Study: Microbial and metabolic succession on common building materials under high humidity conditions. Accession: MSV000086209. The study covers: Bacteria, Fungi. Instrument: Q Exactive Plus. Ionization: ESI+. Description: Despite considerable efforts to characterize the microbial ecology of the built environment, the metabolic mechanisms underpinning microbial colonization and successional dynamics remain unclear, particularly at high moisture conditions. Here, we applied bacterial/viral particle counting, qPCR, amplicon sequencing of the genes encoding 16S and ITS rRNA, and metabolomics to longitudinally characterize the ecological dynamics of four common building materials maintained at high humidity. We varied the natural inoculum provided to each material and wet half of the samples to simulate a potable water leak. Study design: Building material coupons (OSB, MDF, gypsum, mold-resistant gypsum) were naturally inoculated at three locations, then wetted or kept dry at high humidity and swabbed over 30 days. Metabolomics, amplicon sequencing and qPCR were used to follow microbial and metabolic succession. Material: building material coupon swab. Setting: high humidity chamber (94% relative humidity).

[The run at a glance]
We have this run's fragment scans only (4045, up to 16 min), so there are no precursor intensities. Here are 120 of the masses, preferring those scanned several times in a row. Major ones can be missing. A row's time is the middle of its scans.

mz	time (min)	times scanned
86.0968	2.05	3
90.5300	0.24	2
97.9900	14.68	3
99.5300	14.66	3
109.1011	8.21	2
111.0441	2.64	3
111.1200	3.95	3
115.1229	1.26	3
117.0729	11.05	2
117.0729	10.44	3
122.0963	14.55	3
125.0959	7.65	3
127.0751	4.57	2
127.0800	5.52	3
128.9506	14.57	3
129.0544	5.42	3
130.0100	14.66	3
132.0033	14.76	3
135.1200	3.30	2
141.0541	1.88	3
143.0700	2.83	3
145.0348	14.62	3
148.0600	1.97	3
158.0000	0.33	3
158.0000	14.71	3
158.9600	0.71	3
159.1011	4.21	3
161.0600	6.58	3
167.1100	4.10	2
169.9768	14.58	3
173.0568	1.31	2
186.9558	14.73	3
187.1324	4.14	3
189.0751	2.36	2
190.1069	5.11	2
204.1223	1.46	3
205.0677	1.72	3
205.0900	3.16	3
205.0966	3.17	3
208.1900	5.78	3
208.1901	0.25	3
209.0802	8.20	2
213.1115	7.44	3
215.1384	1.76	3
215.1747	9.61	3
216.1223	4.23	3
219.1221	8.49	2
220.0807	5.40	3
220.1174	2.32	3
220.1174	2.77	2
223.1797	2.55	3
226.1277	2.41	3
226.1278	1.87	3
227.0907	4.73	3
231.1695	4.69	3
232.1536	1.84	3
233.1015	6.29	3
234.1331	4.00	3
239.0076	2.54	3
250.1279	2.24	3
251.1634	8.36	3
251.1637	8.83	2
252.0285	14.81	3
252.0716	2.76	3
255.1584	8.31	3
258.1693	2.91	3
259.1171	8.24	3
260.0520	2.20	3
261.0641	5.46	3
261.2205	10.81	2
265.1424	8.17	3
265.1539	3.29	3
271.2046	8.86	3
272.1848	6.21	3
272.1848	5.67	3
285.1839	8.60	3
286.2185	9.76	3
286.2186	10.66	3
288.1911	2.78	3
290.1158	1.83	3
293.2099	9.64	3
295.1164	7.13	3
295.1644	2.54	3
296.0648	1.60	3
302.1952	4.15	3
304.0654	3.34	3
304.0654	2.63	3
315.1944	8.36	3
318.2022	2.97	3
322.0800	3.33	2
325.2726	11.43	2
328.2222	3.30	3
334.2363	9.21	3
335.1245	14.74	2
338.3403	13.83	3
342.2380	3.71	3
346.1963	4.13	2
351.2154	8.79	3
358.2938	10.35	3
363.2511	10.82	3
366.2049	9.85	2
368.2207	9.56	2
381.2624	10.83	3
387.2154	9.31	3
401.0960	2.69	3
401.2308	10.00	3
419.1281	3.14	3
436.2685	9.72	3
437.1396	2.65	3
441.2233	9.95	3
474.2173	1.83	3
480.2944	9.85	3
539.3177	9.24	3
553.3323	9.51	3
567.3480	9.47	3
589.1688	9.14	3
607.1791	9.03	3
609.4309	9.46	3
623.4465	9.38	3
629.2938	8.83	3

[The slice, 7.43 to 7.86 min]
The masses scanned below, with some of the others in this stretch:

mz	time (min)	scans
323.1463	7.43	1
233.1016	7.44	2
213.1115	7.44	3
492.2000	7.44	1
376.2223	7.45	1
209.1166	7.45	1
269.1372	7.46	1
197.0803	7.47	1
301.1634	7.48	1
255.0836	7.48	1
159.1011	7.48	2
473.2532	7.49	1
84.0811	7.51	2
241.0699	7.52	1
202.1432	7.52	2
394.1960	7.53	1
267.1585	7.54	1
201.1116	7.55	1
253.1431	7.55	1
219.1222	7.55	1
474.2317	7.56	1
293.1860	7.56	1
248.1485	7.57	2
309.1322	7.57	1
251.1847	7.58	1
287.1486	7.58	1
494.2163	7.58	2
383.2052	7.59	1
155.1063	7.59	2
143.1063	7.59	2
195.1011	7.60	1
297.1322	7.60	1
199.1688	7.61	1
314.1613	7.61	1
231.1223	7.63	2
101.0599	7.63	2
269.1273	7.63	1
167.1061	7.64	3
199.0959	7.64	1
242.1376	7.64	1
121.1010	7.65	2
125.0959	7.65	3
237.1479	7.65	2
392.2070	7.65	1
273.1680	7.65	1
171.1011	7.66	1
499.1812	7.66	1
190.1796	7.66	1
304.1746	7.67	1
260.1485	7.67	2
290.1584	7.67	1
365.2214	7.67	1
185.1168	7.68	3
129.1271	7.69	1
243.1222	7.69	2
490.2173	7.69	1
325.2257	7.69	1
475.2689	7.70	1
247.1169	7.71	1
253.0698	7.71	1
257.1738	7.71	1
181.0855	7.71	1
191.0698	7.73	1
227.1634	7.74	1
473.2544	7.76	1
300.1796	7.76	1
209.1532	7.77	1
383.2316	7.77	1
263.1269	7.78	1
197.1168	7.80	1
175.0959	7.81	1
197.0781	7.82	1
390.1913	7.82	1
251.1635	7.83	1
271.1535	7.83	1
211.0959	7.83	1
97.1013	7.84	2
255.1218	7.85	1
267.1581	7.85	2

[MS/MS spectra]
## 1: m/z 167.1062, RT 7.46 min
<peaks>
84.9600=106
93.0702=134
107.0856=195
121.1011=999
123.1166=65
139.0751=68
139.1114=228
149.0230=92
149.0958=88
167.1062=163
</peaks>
Peaks explained: 139.1114 C9H15O+, 121.1011 C9H13+, 107.0856 C8H11+, 93.0702 C7H9+. Composition C10H15O2+; not identified further.

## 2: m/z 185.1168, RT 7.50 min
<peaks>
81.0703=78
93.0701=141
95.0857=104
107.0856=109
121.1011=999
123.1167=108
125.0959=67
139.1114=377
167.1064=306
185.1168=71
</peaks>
Assigned product ions: 167.1064 C10H15O2+, 139.1114 C9H15O+, 121.1011 C9H13+. Composition C10H17O3+; not identified further.

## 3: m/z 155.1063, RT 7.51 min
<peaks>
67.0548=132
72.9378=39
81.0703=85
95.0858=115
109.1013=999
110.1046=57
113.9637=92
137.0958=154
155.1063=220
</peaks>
Assigned ions: 137.0958 C9H13O+, 109.1013 C8H13+, 95.0858 C7H11+, 67.0548 C5H7+. Composition C9H15O2+; not identified further.

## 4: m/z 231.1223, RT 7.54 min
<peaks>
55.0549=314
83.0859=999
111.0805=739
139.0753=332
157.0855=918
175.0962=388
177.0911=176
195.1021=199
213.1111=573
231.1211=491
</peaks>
Peaks explained: 175.0962 C8H15O4+, 157.0855 C8H13O3+, 139.0753 C8H11O2+, 111.0805 C7H11O+, 83.0859 C6H11+, 55.0549 C4H7+. Composition C11H19O5+; not identified further.
Structure candidates for C11H18O5 [M+H]+, most likely first:
8-(oxiran-2-ylmethoxy)-8-oxooctanoic acid, O=C(O)CCCCCCC(=O)OCC1CO1, p=0.15
something else, p=0.85

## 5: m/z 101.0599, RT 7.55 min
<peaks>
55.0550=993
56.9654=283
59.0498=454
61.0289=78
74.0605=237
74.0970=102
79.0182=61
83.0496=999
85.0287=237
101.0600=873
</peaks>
Peaks explained: 83.0496 C5H7O+, 59.0498 C3H7O+, 55.0550 C4H7+. Likely formula C5H8O2 ([M+H]+, ion C5H9O2+).
Structure candidates for C5H8O2 [M+H]+, most likely first:
Acetylacetone, CC(=O)CC(C)=O, p=0.19
4-Oxopentanal, CC(=O)CCC=O, p=0.10
Glutaraldehyde, O=CCCCC=O, p=0.09
something else, p=0.62

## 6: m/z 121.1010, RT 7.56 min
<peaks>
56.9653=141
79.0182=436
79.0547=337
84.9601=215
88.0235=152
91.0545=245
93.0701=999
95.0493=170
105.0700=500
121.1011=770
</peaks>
Assigned ions: 105.0700 C8H9+, 93.0701 C7H9+, 91.0545 C7H7+, 79.0547 C6H7+. Composition C9H13+; not identified further.

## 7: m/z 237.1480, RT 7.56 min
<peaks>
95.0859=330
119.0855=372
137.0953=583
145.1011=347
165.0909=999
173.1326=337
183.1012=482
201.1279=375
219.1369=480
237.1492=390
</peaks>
Assigned product ions: 165.0909 C10H13O2+, 137.0953 C9H13O+. Likely formula C14H20O3 ([M+H]+, ion C14H21O3+).

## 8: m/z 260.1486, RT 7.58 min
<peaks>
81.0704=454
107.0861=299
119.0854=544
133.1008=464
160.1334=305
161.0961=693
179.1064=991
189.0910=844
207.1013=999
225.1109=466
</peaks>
Fragment formulas: 207.1013 C12H15O3+, 179.1064 C11H15O2+. Composition C12H22NO5+; not identified further.

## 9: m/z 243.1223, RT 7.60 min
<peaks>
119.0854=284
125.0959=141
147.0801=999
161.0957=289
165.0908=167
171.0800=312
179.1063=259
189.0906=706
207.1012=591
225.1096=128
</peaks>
Fragment formulas: 207.1012 C12H15O3+, 189.0906 C12H13O2+, 147.0801 C10H11O+. Likely formula C12H18O5 ([M+H]+, ion C12H19O5+).

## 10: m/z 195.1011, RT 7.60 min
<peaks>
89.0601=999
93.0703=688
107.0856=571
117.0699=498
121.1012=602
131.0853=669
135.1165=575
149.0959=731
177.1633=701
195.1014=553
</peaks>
Fragment formulas: 149.0959 C10H13O+, 131.0853 C10H11+, 121.1012 C9H13+, 93.0703 C7H9+. Likely formula C11H14O3 ([M+H]+, ion C11H15O3+).

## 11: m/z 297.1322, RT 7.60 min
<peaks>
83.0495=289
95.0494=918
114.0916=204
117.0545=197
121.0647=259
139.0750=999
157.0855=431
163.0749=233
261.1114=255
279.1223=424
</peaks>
Assigned product ions: 279.1223 C15H19O5+, 157.0855 C8H13O3+, 139.0750 C8H11O2+, 121.0647 C8H9O+, 95.0494 C6H7O+, 83.0495 C5H7O+. Likely formula C15H20O6 ([M+H]+, ion C15H21O6+).

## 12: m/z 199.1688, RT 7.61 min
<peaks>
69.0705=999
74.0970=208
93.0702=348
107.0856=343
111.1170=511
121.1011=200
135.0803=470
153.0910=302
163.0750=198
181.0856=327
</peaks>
Fragment formulas: 111.1170 C8H15+, 93.0702 C7H9+, 69.0705 C5H9+. Composition C12H23O2+; not identified further.
Structure candidates for C12H22O2 [M+H]+, most likely first:
5-Dodecanolide, CCCCCCCC1CCCC(=O)O1, p=0.09
citral dimethyl acetal, COC(C=C(C)CCC=C(C)C)OC, p=0.07
5,5-dibutyloxolan-2-one, CCCCC1(CCCC)CCC(=O)O1, p=0.04
something else, p=0.80

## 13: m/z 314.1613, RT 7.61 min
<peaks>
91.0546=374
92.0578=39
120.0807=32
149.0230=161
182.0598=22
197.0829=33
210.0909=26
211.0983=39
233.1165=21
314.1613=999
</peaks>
Fragments with one fitting formula: 120.0807 C8H10N+, 91.0546 C7H7+. Often a marker: 91.0546 (benzyl or tropylium); isomers are possible.

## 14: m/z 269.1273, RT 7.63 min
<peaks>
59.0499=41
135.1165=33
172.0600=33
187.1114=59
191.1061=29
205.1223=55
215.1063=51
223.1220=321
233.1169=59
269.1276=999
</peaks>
Assigned ions: 223.1220 C15H15N2+, 187.1114 C13H15O+. Likely formula C16H16N2O2 ([M+H]+, ion C16H17N2O2+).
Structure candidates for C16H16N2O2 [M+H]+, most likely first:
Lysergic acid, CN1CC(C(=O)O)C=C2c3cccc4[nH]cc(c34)CC21, p=0.25
something else, p=0.75

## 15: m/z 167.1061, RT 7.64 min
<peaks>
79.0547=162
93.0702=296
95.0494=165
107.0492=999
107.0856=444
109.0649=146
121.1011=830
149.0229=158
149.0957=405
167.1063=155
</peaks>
Assigned product ions: 121.1011 C9H13+, 107.0492 C7H7O+. Composition C10H15O2+; not identified further.

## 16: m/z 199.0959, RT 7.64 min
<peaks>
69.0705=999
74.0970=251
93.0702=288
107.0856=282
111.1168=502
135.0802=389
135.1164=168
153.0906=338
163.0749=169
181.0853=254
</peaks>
Peaks explained: 153.0906 C9H13O2+, 135.0802 C9H11O+, 111.1168 C8H15+, 107.0856 C8H11+, 93.0702 C7H9+, 69.0705 C5H9+. Composition C10H15O4+; not identified further.

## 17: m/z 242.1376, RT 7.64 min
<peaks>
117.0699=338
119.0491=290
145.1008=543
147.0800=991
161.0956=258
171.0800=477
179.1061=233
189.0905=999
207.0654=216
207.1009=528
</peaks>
Composition C12H20NO4+; not identified further.

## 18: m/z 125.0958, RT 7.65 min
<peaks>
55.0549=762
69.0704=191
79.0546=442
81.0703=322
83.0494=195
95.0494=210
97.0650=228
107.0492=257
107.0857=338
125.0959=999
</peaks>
Assigned product ions: 107.0857 C8H11+, 97.0650 C6H9O+, 95.0494 C6H7O+, 81.0703 C6H9+, 79.0546 C6H7+, 55.0549 C4H7+. Composition C8H13O+; not identified further.

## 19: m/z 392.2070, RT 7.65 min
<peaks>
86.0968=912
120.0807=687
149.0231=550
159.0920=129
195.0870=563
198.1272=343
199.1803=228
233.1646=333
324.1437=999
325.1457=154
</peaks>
Assigned ions: 120.0807 C8H10N+, 86.0968 C5H12N+. Tentatively Roquefortine D, C=CC(C)(C)C12CC3C(=O)NC(Cc4cnc[nH]4)C(=O)N3C1Nc1ccccc12 or a related isomer (C22H25N5O2, [M+H]+). Likely class: Indoles and derivatives.

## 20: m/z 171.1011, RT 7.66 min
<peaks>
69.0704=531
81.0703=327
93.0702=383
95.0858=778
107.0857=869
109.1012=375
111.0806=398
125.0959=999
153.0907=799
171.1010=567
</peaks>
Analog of 6-[(2Z)-pent-2-en-1-yl]oxan-2-one (CCC=CCC1CCCC(=O)O1); mass difference +1.9793, +O -CH2. (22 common, 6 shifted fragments) So [M+H]+ of C9H14O3. The formula is firmer than the structure.

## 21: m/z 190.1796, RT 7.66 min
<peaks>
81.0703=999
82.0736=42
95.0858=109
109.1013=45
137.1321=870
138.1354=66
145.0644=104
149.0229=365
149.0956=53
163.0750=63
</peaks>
Peaks explained: 137.1321 C10H17+, 109.1013 C8H13+, 95.0858 C7H11+, 81.0703 C6H9+. Likely formula C10H20O2 ([M+NH4]+, ion C10H24NO2+).
Structure candidates for C10H20O2 [M+NH4]+, most likely first:
Terpin, CC1(O)CCC(C(C)(C)O)CC1, p=0.47
P-Menthane-3,8-diol, CC1CCC(C(C)(C)O)C(O)C1, p=0.18
hydroxymenthol, CC(C)C1CC(O)C(C)CC1O, p=0.08
2-(2-hydroxypropan-2-yl)-1-methylcyclohexan-1-ol, CC(C)(O)C1CCCCC1(C)O, p=0.06
something else, p=0.21

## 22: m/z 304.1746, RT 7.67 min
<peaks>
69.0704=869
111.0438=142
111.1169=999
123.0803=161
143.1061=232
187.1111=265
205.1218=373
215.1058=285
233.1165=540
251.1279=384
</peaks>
Fragment formulas: 111.1169 C8H15+, 69.0704 C5H9+. Likely formula C14H22O6 ([M+NH4]+, ion C14H26NO6+).

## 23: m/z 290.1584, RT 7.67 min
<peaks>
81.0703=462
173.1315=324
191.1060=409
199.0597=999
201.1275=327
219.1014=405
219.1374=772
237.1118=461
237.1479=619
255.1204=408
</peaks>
Peaks explained: 237.1118 C13H17O4+, 219.1014 C13H15O3+, 191.1060 C12H15O2+, 81.0703 C6H9+. Ion formula probably C13H24NO6+.

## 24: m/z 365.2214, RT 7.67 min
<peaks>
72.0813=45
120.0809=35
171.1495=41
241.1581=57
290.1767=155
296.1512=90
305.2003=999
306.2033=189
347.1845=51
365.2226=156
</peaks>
Assigned ions: 305.2003 C21H25N2+, 241.1581 C17H21O+, 72.0813 C4H10N+. Composition C23H29N2O2+; not identified further.

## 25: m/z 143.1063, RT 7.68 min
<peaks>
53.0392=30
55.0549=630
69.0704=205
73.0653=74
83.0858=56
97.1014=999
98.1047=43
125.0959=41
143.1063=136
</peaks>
Fragment formulas: 97.1014 C7H13+, 73.0653 C4H9O+, 69.0704 C5H9+, 55.0549 C4H7+. Composition C8H15O2+; not identified further.

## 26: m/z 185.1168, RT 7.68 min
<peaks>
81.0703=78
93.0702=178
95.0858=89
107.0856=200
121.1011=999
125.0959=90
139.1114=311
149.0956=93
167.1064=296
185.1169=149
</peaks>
Fragments: 167.1064 C10H15O2+, 139.1114 C9H15O+, 121.1011 C9H13+. Composition C10H17O3+; not identified further.

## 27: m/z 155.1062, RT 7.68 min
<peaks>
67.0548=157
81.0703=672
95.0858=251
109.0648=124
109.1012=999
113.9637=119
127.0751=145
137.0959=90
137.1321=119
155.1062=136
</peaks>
Assigned ions: 109.1012 C8H13+, 81.0703 C6H9+. Likely formula C9H14O2 ([M+H]+, ion C9H15O2+).
Structure candidates for C9H14O2 [M+H]+, most likely first:
3-ethyl-2-ethylidenepentanedial, CC=C(C=O)C(CC)CC=O, p=0.06
5,5-dimethyl-3-methylideneoxepan-2-one, C=C1CC(C)(C)CCOC1=O, p=0.03
3-methylidene-4-propan-2-yloxan-2-one, C=C1C(=O)OCCC1C(C)C, p=0.03
something else, p=0.88

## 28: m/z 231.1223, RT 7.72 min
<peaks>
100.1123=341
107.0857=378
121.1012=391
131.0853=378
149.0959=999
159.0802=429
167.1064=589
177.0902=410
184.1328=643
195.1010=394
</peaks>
Fragments: 167.1064 C10H15O2+, 159.0802 C11H11O+, 149.0959 C10H13O+. Likely formula C11H18O5 ([M+H]+, ion C11H19O5+).

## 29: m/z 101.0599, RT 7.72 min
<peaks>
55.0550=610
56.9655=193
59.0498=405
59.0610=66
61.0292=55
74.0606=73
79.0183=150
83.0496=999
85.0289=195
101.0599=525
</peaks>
Fragments: 85.0289 C4H5O2+, 83.0496 C5H7O+, 59.0498 C3H7O+, 55.0550 C4H7+. Likely formula C5H8O2 ([M+H]+, ion C5H9O2+).
Structure candidates for C5H8O2 [M+H]+, most likely first:
Acetylacetone, CC(=O)CC(C)=O, p=0.35
4-Oxopentanal, CC(=O)CCC=O, p=0.10
Glutaraldehyde, O=CCCCC=O, p=0.09
something else, p=0.46

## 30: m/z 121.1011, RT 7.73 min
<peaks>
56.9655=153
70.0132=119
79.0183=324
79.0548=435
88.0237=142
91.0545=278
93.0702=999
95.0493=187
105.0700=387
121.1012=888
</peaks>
Assigned ions: 105.0700 C8H9+, 93.0702 C7H9+, 91.0545 C7H7+, 79.0548 C6H7+. Composition C9H13+; not identified further.

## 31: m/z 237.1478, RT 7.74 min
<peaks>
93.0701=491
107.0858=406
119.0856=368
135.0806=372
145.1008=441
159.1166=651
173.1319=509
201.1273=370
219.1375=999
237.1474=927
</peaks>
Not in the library, but it fragments like Damsin (C=C1C(=O)OC2C1CCC(C)C1CCC(=O)C12C) offset by -12.0000 = -C. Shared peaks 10, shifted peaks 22. That gives C14H20O3 ([M+H]+). Treat the relationship as a lead only.

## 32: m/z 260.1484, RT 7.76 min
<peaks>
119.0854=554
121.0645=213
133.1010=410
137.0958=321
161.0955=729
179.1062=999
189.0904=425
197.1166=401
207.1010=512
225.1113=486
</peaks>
Appears at about the same time as scan 9, and the two masses fit one molecule, C12H18O5, as [M+H]+ there and [M+NH4]+ here. The ion is then C12H22NO5+.

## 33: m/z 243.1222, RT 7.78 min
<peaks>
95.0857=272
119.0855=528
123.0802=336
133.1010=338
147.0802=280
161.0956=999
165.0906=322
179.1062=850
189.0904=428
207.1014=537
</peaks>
Assigned product ions: 207.1014 C12H15O3+, 179.1062 C11H15O2+, 161.0956 C11H13O+. Likely formula C12H18O5 ([M+H]+, ion C12H19O5+).

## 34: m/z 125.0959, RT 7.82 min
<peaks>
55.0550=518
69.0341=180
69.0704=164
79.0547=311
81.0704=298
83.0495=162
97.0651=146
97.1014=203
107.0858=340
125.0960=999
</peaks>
Peaks explained: 107.0858 C8H11+, 79.0547 C6H7+, 55.0550 C4H7+. Composition C8H13O+; not identified further.

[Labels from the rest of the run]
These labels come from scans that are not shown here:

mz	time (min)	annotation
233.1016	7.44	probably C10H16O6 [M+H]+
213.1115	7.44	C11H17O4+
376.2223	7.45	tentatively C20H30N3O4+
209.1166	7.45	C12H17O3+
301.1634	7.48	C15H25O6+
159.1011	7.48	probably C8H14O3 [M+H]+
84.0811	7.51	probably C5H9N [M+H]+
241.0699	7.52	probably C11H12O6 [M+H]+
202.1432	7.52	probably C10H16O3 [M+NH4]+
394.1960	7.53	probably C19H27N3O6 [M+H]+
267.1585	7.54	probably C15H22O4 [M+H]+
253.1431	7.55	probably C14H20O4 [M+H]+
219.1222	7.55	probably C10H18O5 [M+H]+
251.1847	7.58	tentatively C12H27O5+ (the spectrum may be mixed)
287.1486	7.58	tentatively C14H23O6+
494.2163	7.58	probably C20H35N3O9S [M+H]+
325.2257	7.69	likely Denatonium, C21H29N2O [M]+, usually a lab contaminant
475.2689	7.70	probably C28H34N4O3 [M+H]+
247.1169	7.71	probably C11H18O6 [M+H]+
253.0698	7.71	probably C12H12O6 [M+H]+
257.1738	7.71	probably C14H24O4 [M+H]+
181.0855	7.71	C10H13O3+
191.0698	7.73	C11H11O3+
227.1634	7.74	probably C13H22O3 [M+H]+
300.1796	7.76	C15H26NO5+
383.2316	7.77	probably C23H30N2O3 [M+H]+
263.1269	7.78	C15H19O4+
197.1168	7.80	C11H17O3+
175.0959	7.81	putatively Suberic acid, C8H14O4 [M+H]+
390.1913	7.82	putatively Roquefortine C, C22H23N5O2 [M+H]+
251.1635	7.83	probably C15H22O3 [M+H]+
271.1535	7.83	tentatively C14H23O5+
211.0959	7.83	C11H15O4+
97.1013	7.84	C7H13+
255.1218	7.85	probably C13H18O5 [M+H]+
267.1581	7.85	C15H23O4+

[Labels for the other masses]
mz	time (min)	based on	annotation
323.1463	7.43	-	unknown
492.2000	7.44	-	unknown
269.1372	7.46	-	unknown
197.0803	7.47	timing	probably [M+H-2H2O]+ of the molecule that gives 233.1016 (C10H16O6)
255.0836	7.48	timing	probably [M+Na]+ of the molecule that gives 233.1016 (C10H16O6)
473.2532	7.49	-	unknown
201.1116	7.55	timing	probably [M+H-H2O]+ of the molecule that gives 219.1222 (C10H18O5)
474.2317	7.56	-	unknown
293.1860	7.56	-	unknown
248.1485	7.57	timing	probably [M+NH4]+ of the molecule that gives 231.1223 (C11H18O5)
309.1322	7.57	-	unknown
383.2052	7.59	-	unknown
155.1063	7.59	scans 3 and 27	probably C9H14O2 [M+H]+
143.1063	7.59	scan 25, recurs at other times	C8H15O2+ (perhaps background, or a peak's tail)
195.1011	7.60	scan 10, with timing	probably [M+H-2H2O]+ of the molecule that gives 231.1223 (C11H18O5)
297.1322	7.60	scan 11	probably C15H20O6 [M+H]+
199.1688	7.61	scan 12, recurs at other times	C12H23O2+ (perhaps background, or a peak's tail)
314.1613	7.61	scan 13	unknown
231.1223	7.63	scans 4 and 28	probably C11H18O5 [M+H]+
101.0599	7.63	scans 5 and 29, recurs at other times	probably C5H8O2 [M+H]+ (perhaps background, or a peak's tail)
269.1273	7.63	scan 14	probably C16H16N2O2 [M+H]+
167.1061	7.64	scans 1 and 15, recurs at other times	C10H15O2+ (perhaps background, or a peak's tail)
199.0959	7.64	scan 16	C10H15O4+
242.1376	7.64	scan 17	C12H20NO4+
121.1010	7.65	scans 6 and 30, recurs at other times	C9H13+ (perhaps background, or a peak's tail)
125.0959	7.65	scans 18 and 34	C8H13O+
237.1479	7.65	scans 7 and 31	probably C14H20O3 [M+H]+
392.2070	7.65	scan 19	tentatively Roquefortine D or an isomer, C22H25N5O2 [M+H]+
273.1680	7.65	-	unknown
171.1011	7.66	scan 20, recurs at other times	probably C9H14O3 [M+H]+ (perhaps background, or a peak's tail)
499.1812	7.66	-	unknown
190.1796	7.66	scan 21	probably C10H20O2 [M+NH4]+
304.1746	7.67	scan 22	probably C14H22O6 [M+NH4]+
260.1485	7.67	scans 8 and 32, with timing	probably [M+NH4]+ of the molecule that gives 243.1222 (C12H18O5)
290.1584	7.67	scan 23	tentatively C13H24NO6+
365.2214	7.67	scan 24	C23H29N2O2+
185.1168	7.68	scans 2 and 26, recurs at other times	C10H17O3+ (perhaps background, or a peak's tail)
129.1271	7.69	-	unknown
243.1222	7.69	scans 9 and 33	probably C12H18O5 [M+H]+
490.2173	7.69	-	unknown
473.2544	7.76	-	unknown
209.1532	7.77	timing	probably [M+H-H2O]+ of the molecule that gives 227.1634 (C13H22O3)
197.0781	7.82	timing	probably [M+Na]+ of the molecule that gives 175.0959 (putatively Suberic acid)

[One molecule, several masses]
- At 7.44 min, 3 masses probably come from one molecule, C10H16O6: 233.1016 [M+H]+, 255.0836 [M+Na]+ and 197.0803 [M+H-2H2O]+.
- At 7.55 min, 2 masses probably come from one molecule, C10H18O5: 219.1222 [M+H]+ and 201.1116 [M+H-H2O]+.
- At 7.63 min, 3 masses probably come from one molecule, C11H18O5: 231.1223 [M+H]+, 248.1485 [M+NH4]+ and 195.1011 [M+H-2H2O]+.
- At 7.69 min, 2 masses probably come from one molecule, C12H18O5: 243.1222 [M+H]+ and 260.1485 [M+NH4]+.
- At 7.74 min, 2 masses probably come from one molecule, C13H22O3: 227.1634 [M+H]+ and 209.1532 [M+H-H2O]+.
- At 7.81 min, 2 masses probably come from one molecule, putatively Suberic acid (C8H14O4): 175.0959 [M+H]+ and 197.0781 [M+Na]+.